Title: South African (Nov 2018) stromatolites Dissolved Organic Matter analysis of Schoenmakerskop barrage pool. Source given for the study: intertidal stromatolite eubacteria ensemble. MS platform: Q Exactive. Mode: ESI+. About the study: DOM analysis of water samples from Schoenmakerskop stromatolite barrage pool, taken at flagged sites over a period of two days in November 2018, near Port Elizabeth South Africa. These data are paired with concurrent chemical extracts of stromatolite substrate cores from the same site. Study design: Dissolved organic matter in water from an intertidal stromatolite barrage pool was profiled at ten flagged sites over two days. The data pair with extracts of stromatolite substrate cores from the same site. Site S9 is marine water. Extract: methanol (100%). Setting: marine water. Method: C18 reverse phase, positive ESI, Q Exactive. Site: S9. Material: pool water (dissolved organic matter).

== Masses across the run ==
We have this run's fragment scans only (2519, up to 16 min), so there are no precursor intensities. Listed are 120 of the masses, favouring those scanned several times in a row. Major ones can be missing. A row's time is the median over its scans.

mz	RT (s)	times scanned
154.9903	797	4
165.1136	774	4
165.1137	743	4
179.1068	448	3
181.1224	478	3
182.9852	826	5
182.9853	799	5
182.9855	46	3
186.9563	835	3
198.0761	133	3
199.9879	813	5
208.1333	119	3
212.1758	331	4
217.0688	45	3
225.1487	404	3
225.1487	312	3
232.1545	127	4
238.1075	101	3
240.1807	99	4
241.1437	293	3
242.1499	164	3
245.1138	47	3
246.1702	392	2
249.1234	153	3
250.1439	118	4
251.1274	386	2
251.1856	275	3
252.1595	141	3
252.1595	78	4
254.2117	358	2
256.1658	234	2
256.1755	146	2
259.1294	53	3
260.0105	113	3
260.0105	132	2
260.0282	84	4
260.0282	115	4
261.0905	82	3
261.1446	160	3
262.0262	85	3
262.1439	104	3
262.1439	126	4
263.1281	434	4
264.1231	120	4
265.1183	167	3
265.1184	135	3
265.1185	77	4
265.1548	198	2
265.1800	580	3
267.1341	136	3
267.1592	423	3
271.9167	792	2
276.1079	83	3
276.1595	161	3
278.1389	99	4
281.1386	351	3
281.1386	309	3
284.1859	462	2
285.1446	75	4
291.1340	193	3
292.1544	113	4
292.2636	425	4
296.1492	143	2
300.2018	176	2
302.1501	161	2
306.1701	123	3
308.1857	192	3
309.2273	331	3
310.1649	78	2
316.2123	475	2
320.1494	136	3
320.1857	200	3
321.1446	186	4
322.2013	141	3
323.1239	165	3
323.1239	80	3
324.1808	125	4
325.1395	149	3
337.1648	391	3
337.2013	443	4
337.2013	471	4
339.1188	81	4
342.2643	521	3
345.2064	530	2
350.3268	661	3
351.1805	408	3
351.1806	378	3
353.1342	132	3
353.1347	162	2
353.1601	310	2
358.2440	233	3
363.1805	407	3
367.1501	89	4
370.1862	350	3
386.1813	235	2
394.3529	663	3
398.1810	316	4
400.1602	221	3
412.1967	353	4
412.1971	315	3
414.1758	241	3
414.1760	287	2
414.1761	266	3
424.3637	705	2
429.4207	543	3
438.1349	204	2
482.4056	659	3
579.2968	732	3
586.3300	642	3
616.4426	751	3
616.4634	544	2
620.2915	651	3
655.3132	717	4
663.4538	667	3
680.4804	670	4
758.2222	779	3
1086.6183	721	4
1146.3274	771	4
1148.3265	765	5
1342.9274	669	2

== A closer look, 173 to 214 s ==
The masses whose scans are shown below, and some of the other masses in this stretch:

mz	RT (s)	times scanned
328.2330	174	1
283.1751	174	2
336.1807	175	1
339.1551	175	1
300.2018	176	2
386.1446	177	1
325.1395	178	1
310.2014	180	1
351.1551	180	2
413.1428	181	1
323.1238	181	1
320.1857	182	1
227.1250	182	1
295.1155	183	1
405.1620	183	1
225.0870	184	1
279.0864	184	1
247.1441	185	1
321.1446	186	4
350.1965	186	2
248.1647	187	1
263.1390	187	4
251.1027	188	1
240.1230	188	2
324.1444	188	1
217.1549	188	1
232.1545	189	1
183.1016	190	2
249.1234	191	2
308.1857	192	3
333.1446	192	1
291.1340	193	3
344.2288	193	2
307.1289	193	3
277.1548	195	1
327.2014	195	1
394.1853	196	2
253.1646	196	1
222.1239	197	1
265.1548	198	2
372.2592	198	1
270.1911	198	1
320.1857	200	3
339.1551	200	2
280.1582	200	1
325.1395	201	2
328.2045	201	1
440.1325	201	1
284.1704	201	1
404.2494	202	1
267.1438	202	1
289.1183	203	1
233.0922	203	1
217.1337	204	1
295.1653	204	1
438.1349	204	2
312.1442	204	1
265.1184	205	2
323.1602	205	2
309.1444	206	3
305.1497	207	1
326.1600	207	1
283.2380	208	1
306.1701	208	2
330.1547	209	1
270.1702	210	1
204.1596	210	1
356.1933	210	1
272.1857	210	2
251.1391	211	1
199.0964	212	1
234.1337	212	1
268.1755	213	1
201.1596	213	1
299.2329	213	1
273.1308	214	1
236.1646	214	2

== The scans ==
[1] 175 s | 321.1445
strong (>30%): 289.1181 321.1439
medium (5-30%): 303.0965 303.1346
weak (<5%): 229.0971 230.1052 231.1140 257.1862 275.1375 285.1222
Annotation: Composition C16H21N2O5+; not identified further.
Fragment ions: 321.1439 C16H21N2O5+ (precursor); 303.1346 C16H19N2O4+ (loss of H2O); 289.1181 C15H17N2O4+ (loss of CH4O); 229.0971 C13H13N2O2+ (loss of C3H8O3)

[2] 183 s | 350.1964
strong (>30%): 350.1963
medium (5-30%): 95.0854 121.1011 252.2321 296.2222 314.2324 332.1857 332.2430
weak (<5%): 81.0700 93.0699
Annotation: Best ion formula, uncertain: C19H28NO5+. The call may need more than this one scan.

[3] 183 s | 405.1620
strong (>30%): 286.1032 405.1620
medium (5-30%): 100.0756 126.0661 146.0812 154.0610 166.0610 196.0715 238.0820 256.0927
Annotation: By mass alone: 154.0610 C6H8N3O2+, 146.0812 C6H12NO3+, 126.0661 C5H8N3O+, 100.0756 C5H10NO+. Formula candidates: C15H25N4O9+, score 0.46. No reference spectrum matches.

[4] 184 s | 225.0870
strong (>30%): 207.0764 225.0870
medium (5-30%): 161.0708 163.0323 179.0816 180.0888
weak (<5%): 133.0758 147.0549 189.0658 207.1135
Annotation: C10H13N2O4+; most likely C10H12N2O4 as [M+H]+. No structure assigned.
Structure candidates for C10H12N2O4 [M+H]+, most likely first: 23% 3-[5-(2-carboxyethyl)pyrazin-2-yl]propanoic acid, O=C(O)CCc1cnc(CCC(=O)O)cn1; 77% other
Fragment ions: 225.0870 C10H13N2O4+ (precursor); 207.0764 C10H11N2O3+ (loss of H2O); 189.0658 C10H9N2O2+ (loss of 2 H2O); 180.0888 C9H12N2O2+•; 179.0816 C9H11N2O2+ (loss of CH2O2); 161.0708 C9H9N2O+ (loss of CH2O2 + H2O); 147.0549 C8H7N2O+ (loss of C2H6O3); 133.0758 C8H9N2+ (loss of C2H4O4)

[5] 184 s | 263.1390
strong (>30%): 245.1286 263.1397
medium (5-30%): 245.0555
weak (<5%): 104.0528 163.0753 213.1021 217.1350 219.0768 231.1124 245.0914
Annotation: Best ion formula, uncertain: C14H19N2O3+.
Fragment ions: 263.1397 C14H19N2O3+ (precursor); 245.1286 C14H17N2O2+ (loss of H2O); 231.1124 C13H15N2O2+ (loss of CH4O); 219.0768 C11H11N2O3+ (loss of C3H8); 213.1021 C13H13N2O+; 163.0753 C10H11O2+ (loss of C4H8N2O)

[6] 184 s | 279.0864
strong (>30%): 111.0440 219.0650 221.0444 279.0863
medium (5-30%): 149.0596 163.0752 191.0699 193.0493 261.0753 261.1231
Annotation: Composition C14H15O6+; not identified further.
Fragment ions: 279.0863 C14H15O6+ (precursor); 261.0753 C14H13O5+ (loss of H2O); 221.0444 C11H9O5+ (loss of C3H6O); 219.0650 C12H11O4+ (loss of C2H4O2); 193.0493 C10H9O4+ (loss of C4H6O2); 191.0699 C11H11O3+ (loss of C3H4O3); 163.0752 C10H11O2+ (loss of C4H4O4); 149.0596 C9H9O2+ (loss of C5H6O4); 111.0440 C6H7O2+ (loss of C8H8O4)

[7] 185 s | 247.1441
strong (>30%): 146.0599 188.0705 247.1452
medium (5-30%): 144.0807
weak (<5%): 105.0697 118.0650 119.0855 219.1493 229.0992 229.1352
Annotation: Composition C14H19N2O2+; not identified further. Likely class: Indoles and derivatives.
Fragment ions: 247.1452 C14H19N2O2+ (precursor); 219.1493 C13H19N2O+ (loss of CO); 188.0705 C11H10NO2+ (loss of C3H9N); 146.0599 C9H8NO+ (loss of C5H11NO); 144.0807 C10H10N+ (loss of C4H9NO2); 118.0650 C8H8N+ (loss of C6H11NO2)

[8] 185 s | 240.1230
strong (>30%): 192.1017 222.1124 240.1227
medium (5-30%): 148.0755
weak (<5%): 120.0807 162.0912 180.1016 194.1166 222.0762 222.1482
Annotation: C12H18NO4+; most likely C12H17NO4 as [M+H]+. No structure assigned.
Fragment ions: 240.1227 C12H18NO4+ (precursor); 222.1124 C12H16NO3+ (loss of H2O); 194.1166 C11H16NO2+ (loss of CH2O2); 192.1017 C11H14NO2+ (loss of CH4O2); 180.1016 C10H14NO2+ (loss of C2H4O2); 148.0755 C9H10NO+ (loss of C3H8O3)

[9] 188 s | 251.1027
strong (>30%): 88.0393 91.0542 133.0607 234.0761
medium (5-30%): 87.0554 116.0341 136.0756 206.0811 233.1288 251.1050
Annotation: [M+H]+ of C12H14N2O4; best candidate, uncertain: 4-amino-4-oxo-2-[(2-phenylacetyl)amino]butanoic acid, NC(=O)CC(NC(=O)Cc1ccccc1)C(=O)O. Likely class: Carboxylic acids and derivatives.
Structure candidates for C12H14N2O4 [M+H]+, most likely first: 65% 4-amino-4-oxo-2-[(2-phenylacetyl)amino]butanoic acid, NC(=O)CC(NC(=O)Cc1ccccc1)C(=O)O; 35% other
Fragment ions: 251.1050 C12H15N2O4+ (precursor); 234.0761 C12H12NO4+ (loss of NH3); 206.0811 C11H12NO3+ (loss of CH3NO); 136.0756 C8H10NO+ (loss of C4H5NO3); 133.0607 C4H9N2O3+ (loss of C8H6O); 116.0341 C4H6NO3+ (loss of C8H9NO); 91.0542 C7H7+ (loss of C5H8N2O4); 88.0393 C3H6NO2+ (loss of C9H9NO2); 87.0554 C3H7N2O+ (loss of C9H8O3)

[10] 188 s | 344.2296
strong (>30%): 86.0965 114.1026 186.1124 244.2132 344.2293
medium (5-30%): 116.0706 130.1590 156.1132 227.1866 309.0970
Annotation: C15H30N5O4+; most likely C15H29N5O4 as [M+H]+. No structure assigned. Likely class: Carboxylic acids and derivatives.
Structure candidates for C15H29N5O4 [M+H]+, most likely first: 10% CC(C)CC(NC(=O)CCC(=O)O)C(=O)NCCCCN=C(N)N; 90% other
Fragment ions: 344.2293 C15H30N5O4+ (precursor); 244.2132 C11H26N5O+ (loss of C4H4O3); 227.1866 C11H23N4O+ (loss of C4H7NO3); 186.1124 C9H16NO3+ (loss of C6H14N4O); 156.1132 C7H14N3O+ (loss of C8H16N2O3); 130.1590 C8H20N+; 116.0706 C5H10NO2+; 114.1026 C5H12N3+; 86.0965 C5H12N+

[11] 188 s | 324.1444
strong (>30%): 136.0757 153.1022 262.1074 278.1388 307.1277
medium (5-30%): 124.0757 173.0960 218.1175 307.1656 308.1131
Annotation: Best ion formula, uncertain: C16H22NO6+. A better scan would help confirm this.
Fragment ions: 308.1131 C15H18NO6+ (loss of CH4); 278.1388 C15H20NO4+ (loss of CH2O2); 262.1074 C14H16NO4+ (loss of C2H6O2); 218.1175 C13H16NO2+ (loss of C3H6O4); 173.0960 C12H13O+ (loss of C4H9NO5); 136.0757 C8H10NO+ (loss of C8H12O5); 124.0757 C7H10NO+

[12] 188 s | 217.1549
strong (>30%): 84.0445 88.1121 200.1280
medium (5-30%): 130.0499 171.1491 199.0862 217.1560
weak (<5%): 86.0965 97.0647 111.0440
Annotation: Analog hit: Theanine | CCNC(=O)CCC(N)C(=O)O | [M+H]+ | delta +42.0470 | +C3H6. That gives C10H20N2O3 ([M+H]+). Treat the relationship as a lead only.
Fragment ions: 217.1560 C10H21N2O3+ (precursor); 200.1280 C10H18NO3+ (loss of NH3); 171.1491 C9H19N2O+ (loss of CH2O2); 130.0499 C5H8NO3+ (loss of C5H13N); 88.1121 C5H14N+ (loss of C5H7NO3); 84.0445 C4H6NO+ (loss of C6H15NO2)

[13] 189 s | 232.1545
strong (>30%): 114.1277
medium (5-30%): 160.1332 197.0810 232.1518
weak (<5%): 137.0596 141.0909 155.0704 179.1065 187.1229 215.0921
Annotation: Composition C11H22NO4+; not identified further. Likely class: Carboxylic acids and derivatives.
Fragment ions: 232.1518 C11H22NO4+ (precursor); 179.1065 C11H15O2+ (loss of 2 H2O + NH3); 160.1332 C8H18NO2+ (loss of C3H4O2); 141.0909 C8H13O2+ (loss of C3H9NO2); 114.1277 C7H16N+ (loss of C4H6O4)

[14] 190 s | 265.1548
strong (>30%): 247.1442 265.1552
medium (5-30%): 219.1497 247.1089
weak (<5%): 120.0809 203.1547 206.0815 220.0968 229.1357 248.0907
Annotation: Composition C14H21N2O3+; not identified further.
Fragment ions: 265.1552 C14H21N2O3+ (precursor); 247.1442 C14H19N2O2+ (loss of H2O); 220.0968 C12H14NO3+ (loss of C2H7N); 219.1497 C13H19N2O+ (loss of CH2O2); 120.0809 C8H10N+ (loss of C6H11NO3)

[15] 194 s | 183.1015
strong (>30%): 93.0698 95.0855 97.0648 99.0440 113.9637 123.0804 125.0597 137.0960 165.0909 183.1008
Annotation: Composition C10H15O3+; not identified further.
Fragment ions: 183.1008 C10H15O3+ (precursor); 165.0909 C10H13O2+ (loss of H2O); 137.0960 C9H13O+ (loss of CH2O2); 125.0597 C7H9O2+ (loss of C3H6O); 123.0804 C8H11O+ (loss of C2H4O2); 99.0440 C5H7O2+ (loss of C5H8O); 97.0648 C6H9O+ (loss of C4H6O2); 95.0855 C7H11+ (loss of C3H4O3); 93.0698 C7H9+ (loss of C3H6O3)

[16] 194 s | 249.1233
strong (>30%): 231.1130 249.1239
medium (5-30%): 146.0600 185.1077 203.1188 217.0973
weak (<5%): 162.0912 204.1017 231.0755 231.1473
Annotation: Composition C13H17N2O3+; not identified further. A better scan would help confirm this.
Fragment ions: 249.1239 C13H17N2O3+ (precursor); 231.1130 C13H15N2O2+ (loss of H2O); 217.0973 C12H13N2O2+ (loss of CH4O); 204.1017 C12H14NO2+ (loss of CH3NO); 203.1188 C12H15N2O+ (loss of CH2O2); 185.1077 C12H13N2+ (loss of CH2O2 + H2O); 162.0912 C10H12NO+ (loss of C3H5NO2); 146.0600 C9H8NO+ (loss of C4H9NO2)

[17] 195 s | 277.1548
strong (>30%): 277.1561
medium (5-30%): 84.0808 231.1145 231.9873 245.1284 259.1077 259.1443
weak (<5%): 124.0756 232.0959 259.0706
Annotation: Composition C15H21N2O3+; not identified further. A better scan would help confirm this.

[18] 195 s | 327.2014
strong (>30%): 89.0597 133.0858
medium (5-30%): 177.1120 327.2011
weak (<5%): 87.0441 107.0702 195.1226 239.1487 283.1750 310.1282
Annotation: Composition C14H31O8+; not identified further. Likely class: Organooxygen compounds.
Fragment ions: 327.2011 C14H31O8+ (precursor); 177.1120 C8H17O4+ (loss of C6H14O4); 133.0858 C6H13O3+ (loss of C8H18O5); 89.0597 C4H9O2+

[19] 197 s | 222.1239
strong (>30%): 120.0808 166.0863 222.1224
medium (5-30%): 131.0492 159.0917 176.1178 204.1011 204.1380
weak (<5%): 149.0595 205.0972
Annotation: Composition C11H16N3O2+; not identified further. Likely class: Carboxylic acids and derivatives.
Fragment ions: 222.1224 C11H16N3O2+ (precursor); 205.0972 C11H13N2O2+ (loss of NH3); 176.1178 C10H14N3+ (loss of CH2O2); 166.0863 C9H12NO2+ (loss of C2H4N2); 159.0917 C10H11N2+ (loss of CH5NO2); 149.0595 C9H9O2+ (loss of C2H7N3); 131.0492 C9H7O+ (loss of C2H9N3O); 120.0808 C8H10N+ (loss of C3H6N2O2)

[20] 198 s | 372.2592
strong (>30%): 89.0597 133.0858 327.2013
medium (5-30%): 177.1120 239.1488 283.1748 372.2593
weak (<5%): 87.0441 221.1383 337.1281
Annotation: C16H38NO8+; most likely C16H34O8 as [M+NH4]+. No structure assigned. Likely class: Organooxygen compounds.
Structure candidates for C16H34O8 [M+NH4]+, most likely first: 20% CCOCCOCCOCCOCCOCCOCCOCCO; 80% other
Fragment ions: 372.2593 C16H38NO8+ (precursor); 327.2013 C14H31O8+ (loss of C2H7N); 283.1748 C12H27O7+ (loss of C4H11NO); 239.1488 C10H23O6+ (loss of C6H15NO2); 177.1120 C8H17O4+; 133.0858 C6H13O3+; 89.0597 C4H9O2+

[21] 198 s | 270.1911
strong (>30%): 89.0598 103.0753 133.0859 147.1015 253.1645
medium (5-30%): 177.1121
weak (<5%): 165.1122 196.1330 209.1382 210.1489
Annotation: C11H24O6, seen as [M+NH4]+; assigned to 2,5,8,11,14-Pentaoxahexadecan-16-ol, COCCOCCOCCOCCOCCO. Likely class: Organooxygen compounds.
Structure candidates for C11H24O6 [M+NH4]+, most likely first: 95% 2,5,8,11,14-Pentaoxahexadecan-16-ol, COCCOCCOCCOCCOCCO; 5% other
Fragment ions: 253.1645 C11H25O6+ (loss of NH3); 177.1121 C8H17O4+; 147.1015 C7H15O3+ (*CCOCCOCCOC); 133.0859 C6H13O3+; 103.0753 C5H11O2+ (*CCOCCOC); 89.0598 C4H9O2+

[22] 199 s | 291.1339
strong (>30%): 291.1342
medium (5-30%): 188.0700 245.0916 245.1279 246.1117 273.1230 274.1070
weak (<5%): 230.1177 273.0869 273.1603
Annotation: Composition C15H19N2O4+; not identified further.
Fragment ions: 291.1342 C15H19N2O4+ (precursor); 274.1070 C15H16NO4+ (loss of NH3); 273.1230 C15H17N2O3+ (loss of H2O); 246.1117 C14H16NO3+ (loss of CH3NO); 245.1279 C14H17N2O2+ (loss of CH2O2); 245.0916 C13H13N2O3+ (loss of C2H6O); 230.1177 C14H16NO2+ (loss of CH3NO2); 188.0700 C11H10NO2+ (loss of C4H9NO2)

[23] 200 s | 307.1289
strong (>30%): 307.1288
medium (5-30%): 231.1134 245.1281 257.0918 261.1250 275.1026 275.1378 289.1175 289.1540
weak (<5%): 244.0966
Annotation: Best ion formula, uncertain: C15H19N2O5+.
Fragment ions: 307.1288 C15H19N2O5+ (precursor); 289.1175 C15H17N2O4+ (loss of H2O); 275.1026 C14H15N2O4+ (loss of CH4O); 257.0918 C14H13N2O3+; 245.1281 C14H17N2O2+ (loss of CH2O3); 244.0966 C14H14NO3+ (loss of CH5NO2); 231.1134 C13H15N2O2+ (loss of C2H4O3)

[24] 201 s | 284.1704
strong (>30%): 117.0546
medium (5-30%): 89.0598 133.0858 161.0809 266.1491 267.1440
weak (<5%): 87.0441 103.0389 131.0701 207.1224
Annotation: [M+NH4]+ of C11H22O7; best candidate, uncertain: COC(=O)COCCOCCOCCOCCO. Likely class: Carboxylic acids and derivatives.
Structure candidates for C11H22O7 [M+NH4]+, most likely first: 69% COC(=O)COCCOCCOCCOCCO; 31% other
Fragment ions: 267.1440 C11H23O7+ (loss of NH3); 133.0858 C6H13O3+ (loss of C5H13NO4); 117.0546 C5H9O3+; 89.0598 C4H9O2+ (loss of C7H17NO5)

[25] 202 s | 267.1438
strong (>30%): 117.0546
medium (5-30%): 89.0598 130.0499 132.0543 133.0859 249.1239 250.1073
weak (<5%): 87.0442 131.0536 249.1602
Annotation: Comes out with scan 24, and together they fit one molecule, C11H22O7, as [M+NH4]+ there and [M+H]+ here. So this ion is probably C11H23O7+.
Structure candidates for C11H22O7 [M+H]+, most likely first: 22% COC(=O)COCCOCCOCCOCCO; 78% other
Fragment ions: 133.0859 C6H13O3+ (loss of C5H10O4); 117.0546 C5H9O3+ (loss of C6H14O4); 89.0598 C4H9O2+ (loss of C7H14O5)

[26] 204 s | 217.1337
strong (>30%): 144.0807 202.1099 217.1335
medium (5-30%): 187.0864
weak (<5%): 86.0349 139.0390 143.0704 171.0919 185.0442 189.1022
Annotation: C13H17N2O+; most likely C13H16N2O as [M+H]+. No structure assigned. Likely class: Indoles and derivatives.
Fragment ions: 217.1335 C13H17N2O+ (precursor); 202.1099 C12H14N2O+•; 189.1022 C11H13N2O+ (loss of C2H4); 187.0864 C11H11N2O+ (loss of C2H6); 144.0807 C10H10N+ (loss of C3H7NO)

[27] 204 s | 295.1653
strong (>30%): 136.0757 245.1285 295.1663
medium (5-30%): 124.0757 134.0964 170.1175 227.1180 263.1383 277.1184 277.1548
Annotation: C15H23N2O4+; most likely C15H22N2O4 as [M+H]+. No structure assigned.
Fragment ions: 295.1663 C15H23N2O4+ (precursor); 277.1548 C15H21N2O3+ (loss of H2O); 263.1383 C14H19N2O3+ (loss of CH4O); 245.1285 C14H17N2O2+; 227.1180 C14H15N2O+; 170.1175 C9H16NO2+ (loss of C6H7NO2); 136.0757 C8H10NO+ (loss of C7H13NO3); 134.0964 C9H12N+ (loss of C6H11NO4); 124.0757 C7H10NO+ (loss of C8H13NO3)

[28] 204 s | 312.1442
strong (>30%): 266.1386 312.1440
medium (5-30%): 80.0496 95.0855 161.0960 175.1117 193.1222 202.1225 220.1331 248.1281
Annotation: C15H21NO6, seen as [M+H]+. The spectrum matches 3-Pyrrolidineacetic acid, 2-carboxy-4-[(1Z,3E,5R)-5-carboxy-1-methyl-1,3-hexadien-1-yl]-, (2S,3S,4S)-, CC(=CC=CC(C)C(=O)O)C1CNC(C(=O)O)C1CC(=O)O (MSI level 2). Class: Organic acids and derivatives > Carboxylic acids and derivatives.
Fragment ions: 312.1440 C15H22NO6+ (precursor); 266.1386 C14H20NO4+ (loss of CH2O2); 248.1281 C14H18NO3+ (loss of CH2O2 + H2O); 220.1331 C13H18NO2+ (loss of C2H4O4); 202.1225 C13H16NO+ (loss of C2H6O5); 193.1222 C12H17O2+ (loss of C3H5NO4); 175.1117 C12H15O+ (loss of C3H7NO5); 161.0960 C11H13O+ (loss of C4H9NO5); 95.0855 C7H11+; 80.0496 C5H6N+

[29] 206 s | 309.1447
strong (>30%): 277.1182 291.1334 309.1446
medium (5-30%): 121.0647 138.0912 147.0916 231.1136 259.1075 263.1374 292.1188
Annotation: Best ion formula, uncertain: C15H21N2O5+.
Fragment ions: 309.1446 C15H21N2O5+ (precursor); 292.1188 C15H18NO5+ (loss of NH3); 291.1334 C15H19N2O4+ (loss of H2O); 277.1182 C14H17N2O4+ (loss of CH4O); 259.1075 C14H15N2O3+; 231.1136 C13H15N2O2+ (loss of C2H6O3); 147.0916 C9H11N2+ (loss of C6H10O5); 138.0912 C8H12NO+ (loss of C7H9NO4); 121.0647 C8H9O+ (loss of C7H12N2O4)

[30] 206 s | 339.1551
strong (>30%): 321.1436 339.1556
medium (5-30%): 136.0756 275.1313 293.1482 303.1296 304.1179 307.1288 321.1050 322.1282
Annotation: Composition C16H23N2O6+; not identified further.
Structure candidates for C16H22N2O6 [M+H]+, most likely first: 13% Pyriferine b, C=C1CCC(OC)C(=O)C1=C(O)C1(C)NC(=O)CCC(N)C(=O)O1; 87% other
Fragment ions: 339.1556 C16H23N2O6+ (precursor); 322.1282 C16H20NO6+ (loss of NH3); 321.1436 C16H21N2O5+ (loss of H2O); 307.1288 C15H19N2O5+ (loss of CH4O); 304.1179 C16H18NO5+ (loss of H2O + NH3); 136.0756 C8H10NO+

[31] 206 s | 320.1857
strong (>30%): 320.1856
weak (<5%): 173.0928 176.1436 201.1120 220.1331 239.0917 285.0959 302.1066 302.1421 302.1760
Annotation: Composition C18H26NO4+; not identified further.
Fragment ions: 320.1856 C18H26NO4+ (precursor); 302.1760 C18H24NO3+ (loss of H2O); 220.1331 C13H18NO2+ (loss of C5H8O2); 201.1120 C10H17O4+ (loss of C8H9N); 176.1436 C12H18N+ (loss of C6H8O4)

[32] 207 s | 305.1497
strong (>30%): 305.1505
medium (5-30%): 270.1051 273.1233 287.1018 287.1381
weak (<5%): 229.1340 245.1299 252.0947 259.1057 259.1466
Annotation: Composition C16H21N2O4+; not identified further.
Fragment ions: 305.1505 C16H21N2O4+ (precursor); 287.1381 C16H19N2O3+ (loss of H2O); 273.1233 C15H17N2O3+ (loss of CH4O); 229.1340 C14H17N2O+ (loss of C2H4O3)

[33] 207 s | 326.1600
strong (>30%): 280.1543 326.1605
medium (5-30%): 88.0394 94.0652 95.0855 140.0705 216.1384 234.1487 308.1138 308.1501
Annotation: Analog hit: 3-Pyrrolidineacetic acid, 2-carboxy-4-[(1Z,3E,5R)-5-carboxy-1-methyl-1,3-hexadien-1-yl]-, (2S,3S,4S)- | CC(=CC=CC(C)C(=O)O)C1CNC(C(=O)O)C1CC(=O)O | [M+H]+ | delta +14.0157 | +CH2. That gives C16H23NO6 ([M+H]+). The scaffold is a hypothesis.
Fragment ions: 326.1605 C16H24NO6+ (precursor); 308.1501 C16H22NO5+ (loss of H2O); 280.1543 C15H22NO4+ (loss of CH2O2); 234.1487 C14H20NO2+ (loss of C2H4O4); 216.1384 C14H18NO+ (loss of C2H6O5); 140.0705 C7H10NO2+ (loss of C9H14O4); 95.0855 C7H11+; 94.0652 C6H8N+; 88.0394 C3H6NO2+

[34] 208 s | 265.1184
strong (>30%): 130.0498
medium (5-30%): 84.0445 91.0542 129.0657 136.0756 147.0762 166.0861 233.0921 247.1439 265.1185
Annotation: Tentative: Phenylacetylglutamine (C13H16N2O4, [M+H]+), N=C(O)CCC(N=C(O)Cc1ccccc1)C(=O)O, or a close isomer. Compound class: Carboxylic acids and derivatives.
Fragment ions: 265.1185 C13H17N2O4+ (precursor); 147.0762 C5H11N2O3+ (loss of C8H6O); 136.0756 C8H10NO+ (loss of C5H7NO3); 130.0498 C5H8NO3+ (loss of C8H9NO); 129.0657 C5H9N2O2+ (loss of C8H8O2); 91.0542 C7H7+ (loss of C6H10N2O4); 84.0445 C4H6NO+ (loss of C9H11NO3)

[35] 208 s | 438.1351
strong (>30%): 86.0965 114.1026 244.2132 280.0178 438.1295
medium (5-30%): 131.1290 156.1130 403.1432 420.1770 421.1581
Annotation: By mass alone: 156.1130 C7H14N3O+, 131.1290 C5H15N4+, 114.1026 C5H12N3+, 86.0965 C5H12N+. Often a marker: 86.0965 (leucine or isoleucine immonium); isomers are possible. No formula scored well. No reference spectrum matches.

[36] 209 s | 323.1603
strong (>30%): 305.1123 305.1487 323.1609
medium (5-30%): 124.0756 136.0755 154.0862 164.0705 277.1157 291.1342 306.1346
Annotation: C16H23N2O5+; most likely C16H22N2O5 as [M+H]+. No structure assigned.
Structure candidates for C16H22N2O5 [M+H]+, most likely first: 13% CC1CCC2C3(CCN=N3)C(=O)OC3OC4(C)CCC1C32OO4; 87% other
Fragment ions: 323.1609 C16H23N2O5+ (precursor); 305.1487 C16H21N2O4+ (loss of H2O); 291.1342 C15H19N2O4+ (loss of CH4O); 164.0705 C9H10NO2+ (loss of C7H13NO3); 154.0862 C8H12NO2+ (loss of C8H11NO3); 136.0755 C8H10NO+ (loss of C8H13NO4); 124.0756 C7H10NO+ (loss of C9H13NO4)

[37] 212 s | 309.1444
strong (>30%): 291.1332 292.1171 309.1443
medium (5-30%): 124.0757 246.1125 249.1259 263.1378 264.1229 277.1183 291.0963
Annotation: Composition C15H21N2O5+; not identified further.
Fragment ions: 309.1443 C15H21N2O5+ (precursor); 292.1171 C15H18NO5+ (loss of NH3); 291.1332 C15H19N2O4+ (loss of H2O); 277.1183 C14H17N2O4+ (loss of CH4O); 264.1229 C14H18NO4+ (loss of CH3NO); 246.1125 C14H16NO3+ (loss of CH5NO2); 124.0757 C7H10NO+ (loss of C8H11NO4)

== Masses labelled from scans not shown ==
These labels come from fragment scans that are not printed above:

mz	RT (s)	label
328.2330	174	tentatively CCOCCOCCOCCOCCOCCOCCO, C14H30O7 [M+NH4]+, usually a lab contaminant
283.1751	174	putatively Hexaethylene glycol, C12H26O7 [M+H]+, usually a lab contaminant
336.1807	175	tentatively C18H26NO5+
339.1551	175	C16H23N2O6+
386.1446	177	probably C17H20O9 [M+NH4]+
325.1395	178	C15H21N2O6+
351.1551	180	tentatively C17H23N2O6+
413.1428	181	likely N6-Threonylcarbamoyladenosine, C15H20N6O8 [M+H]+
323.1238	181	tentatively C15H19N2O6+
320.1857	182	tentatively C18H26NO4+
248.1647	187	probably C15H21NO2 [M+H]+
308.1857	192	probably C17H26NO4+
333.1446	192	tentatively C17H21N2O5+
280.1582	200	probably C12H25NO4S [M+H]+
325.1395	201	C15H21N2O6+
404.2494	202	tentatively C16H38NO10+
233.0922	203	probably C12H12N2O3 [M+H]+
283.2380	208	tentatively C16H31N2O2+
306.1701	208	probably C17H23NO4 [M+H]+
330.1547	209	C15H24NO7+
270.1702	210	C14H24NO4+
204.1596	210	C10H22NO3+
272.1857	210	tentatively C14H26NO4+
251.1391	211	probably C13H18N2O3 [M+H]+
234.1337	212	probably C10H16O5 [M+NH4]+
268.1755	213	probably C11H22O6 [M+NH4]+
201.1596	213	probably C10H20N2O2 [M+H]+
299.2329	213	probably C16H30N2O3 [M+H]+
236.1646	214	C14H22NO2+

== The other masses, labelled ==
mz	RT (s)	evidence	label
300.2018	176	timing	probably [M+NH4]+ of the molecule that gives 283.1751 (putatively Hexaethylene glycol), usually a lab contaminant
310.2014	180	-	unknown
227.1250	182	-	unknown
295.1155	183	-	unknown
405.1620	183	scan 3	unknown
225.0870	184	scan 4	probably C10H12N2O4 [M+H]+
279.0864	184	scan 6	C14H15O6+
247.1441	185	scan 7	C14H19N2O2+
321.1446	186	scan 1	C16H21N2O5+
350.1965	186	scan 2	tentatively C19H28NO5+
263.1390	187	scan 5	tentatively C14H19N2O3+
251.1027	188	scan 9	tentatively 4-amino-4-oxo-2-[(2-phenylacetyl)amino]butanoic acid, C12H14N2O4 [M+H]+
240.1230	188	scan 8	probably C12H17NO4 [M+H]+
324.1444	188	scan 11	tentatively C16H22NO6+
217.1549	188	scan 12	probably C10H20N2O3 [M+H]+
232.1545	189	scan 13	C11H22NO4+
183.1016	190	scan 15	C10H15O3+
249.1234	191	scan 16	probably C13H17N2O3+
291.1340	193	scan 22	C15H19N2O4+
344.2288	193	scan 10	probably C15H29N5O4 [M+H]+
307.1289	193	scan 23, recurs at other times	tentatively C15H19N2O5+ (perhaps background, or a peak's tail)
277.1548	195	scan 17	probably C15H21N2O3+
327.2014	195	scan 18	C14H31O8+, in a PEG-type series, so probably a contaminant
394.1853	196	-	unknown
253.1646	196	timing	probably [M+H]+ of the molecule that gives 270.1911 (2,5,8,11,14-Pentaoxahexadecan-16-ol), usually a lab contaminant
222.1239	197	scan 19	C11H16N3O2+
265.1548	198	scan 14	C14H21N2O3+
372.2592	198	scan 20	probably C16H34O8 [M+NH4]+, in a PEG-type series, so probably a contaminant
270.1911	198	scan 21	2,5,8,11,14-Pentaoxahexadecan-16-ol, C11H24O6 [M+NH4]+, usually a lab contaminant
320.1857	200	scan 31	C18H26NO4+
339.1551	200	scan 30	C16H23N2O6+
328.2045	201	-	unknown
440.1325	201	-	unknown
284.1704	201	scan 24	tentatively COC(=O)COCCOCCOCCOCCO, C11H22O7 [M+NH4]+, usually a lab contaminant
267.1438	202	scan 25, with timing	probably [M+H]+ of the molecule that gives 284.1704 (tentatively COC(=O)COCCOCCOCCOCCO), usually a lab contaminant
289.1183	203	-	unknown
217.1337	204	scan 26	probably C13H16N2O [M+H]+
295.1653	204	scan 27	probably C15H22N2O4 [M+H]+
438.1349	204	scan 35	unknown
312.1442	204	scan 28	putatively 3-Pyrrolidineacetic acid, 2-carboxy-4-[(1Z,3E,5R)-5-carboxy-1-methyl-1,3-hexadien-1-yl]-, (2S,3S,4S)-, C15H21NO6 [M+H]+
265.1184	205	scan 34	tentatively Phenylacetylglutamine or an isomer, C13H16N2O4 [M+H]+
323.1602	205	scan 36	probably C16H22N2O5 [M+H]+
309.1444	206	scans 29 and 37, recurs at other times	tentatively C15H21N2O5+ (perhaps background, or a peak's tail)
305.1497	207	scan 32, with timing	probably [M+H-H2O]+ of the molecule that gives 323.1602 (C16H22N2O5)
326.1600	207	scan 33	probably C16H23NO6 [M+H]+
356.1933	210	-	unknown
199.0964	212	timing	probably [M+H-H2O]+ of the molecule that gives 234.1337 (C10H16O5)
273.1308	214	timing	probably [M+Na]+ of the molecule that gives 268.1755 (C11H22O6)

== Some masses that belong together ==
- At 174 s, 2 masses probably come from one molecule, putatively Hexaethylene glycol (C12H26O7), usually a lab contaminant: 283.1751 [M+H]+ and 300.2018 [M+NH4]+.
- At 198 s, 2 masses probably come from one molecule, 2,5,8,11,14-Pentaoxahexadecan-16-ol (C11H24O6), usually a lab contaminant: 270.1911 [M+NH4]+ and 253.1646 [M+H]+.
- At 201 s, 2 masses probably come from one molecule, tentatively COC(=O)COCCOCCOCCOCCO (C11H22O7), usually a lab contaminant: 284.1704 [M+NH4]+ and 267.1438 [M+H]+.
- At 205 s, 2 masses probably come from one molecule, C16H22N2O5: 323.1602 [M+H]+ and 305.1497 [M+H-H2O]+.
- At 212 s, 2 masses probably come from one molecule, C10H16O5: 234.1337 [M+NH4]+ and 199.0964 [M+H-H2O]+.
- At 213 s, 2 masses probably come from one molecule, C11H22O6: 268.1755 [M+NH4]+ and 273.1308 [M+Na]+.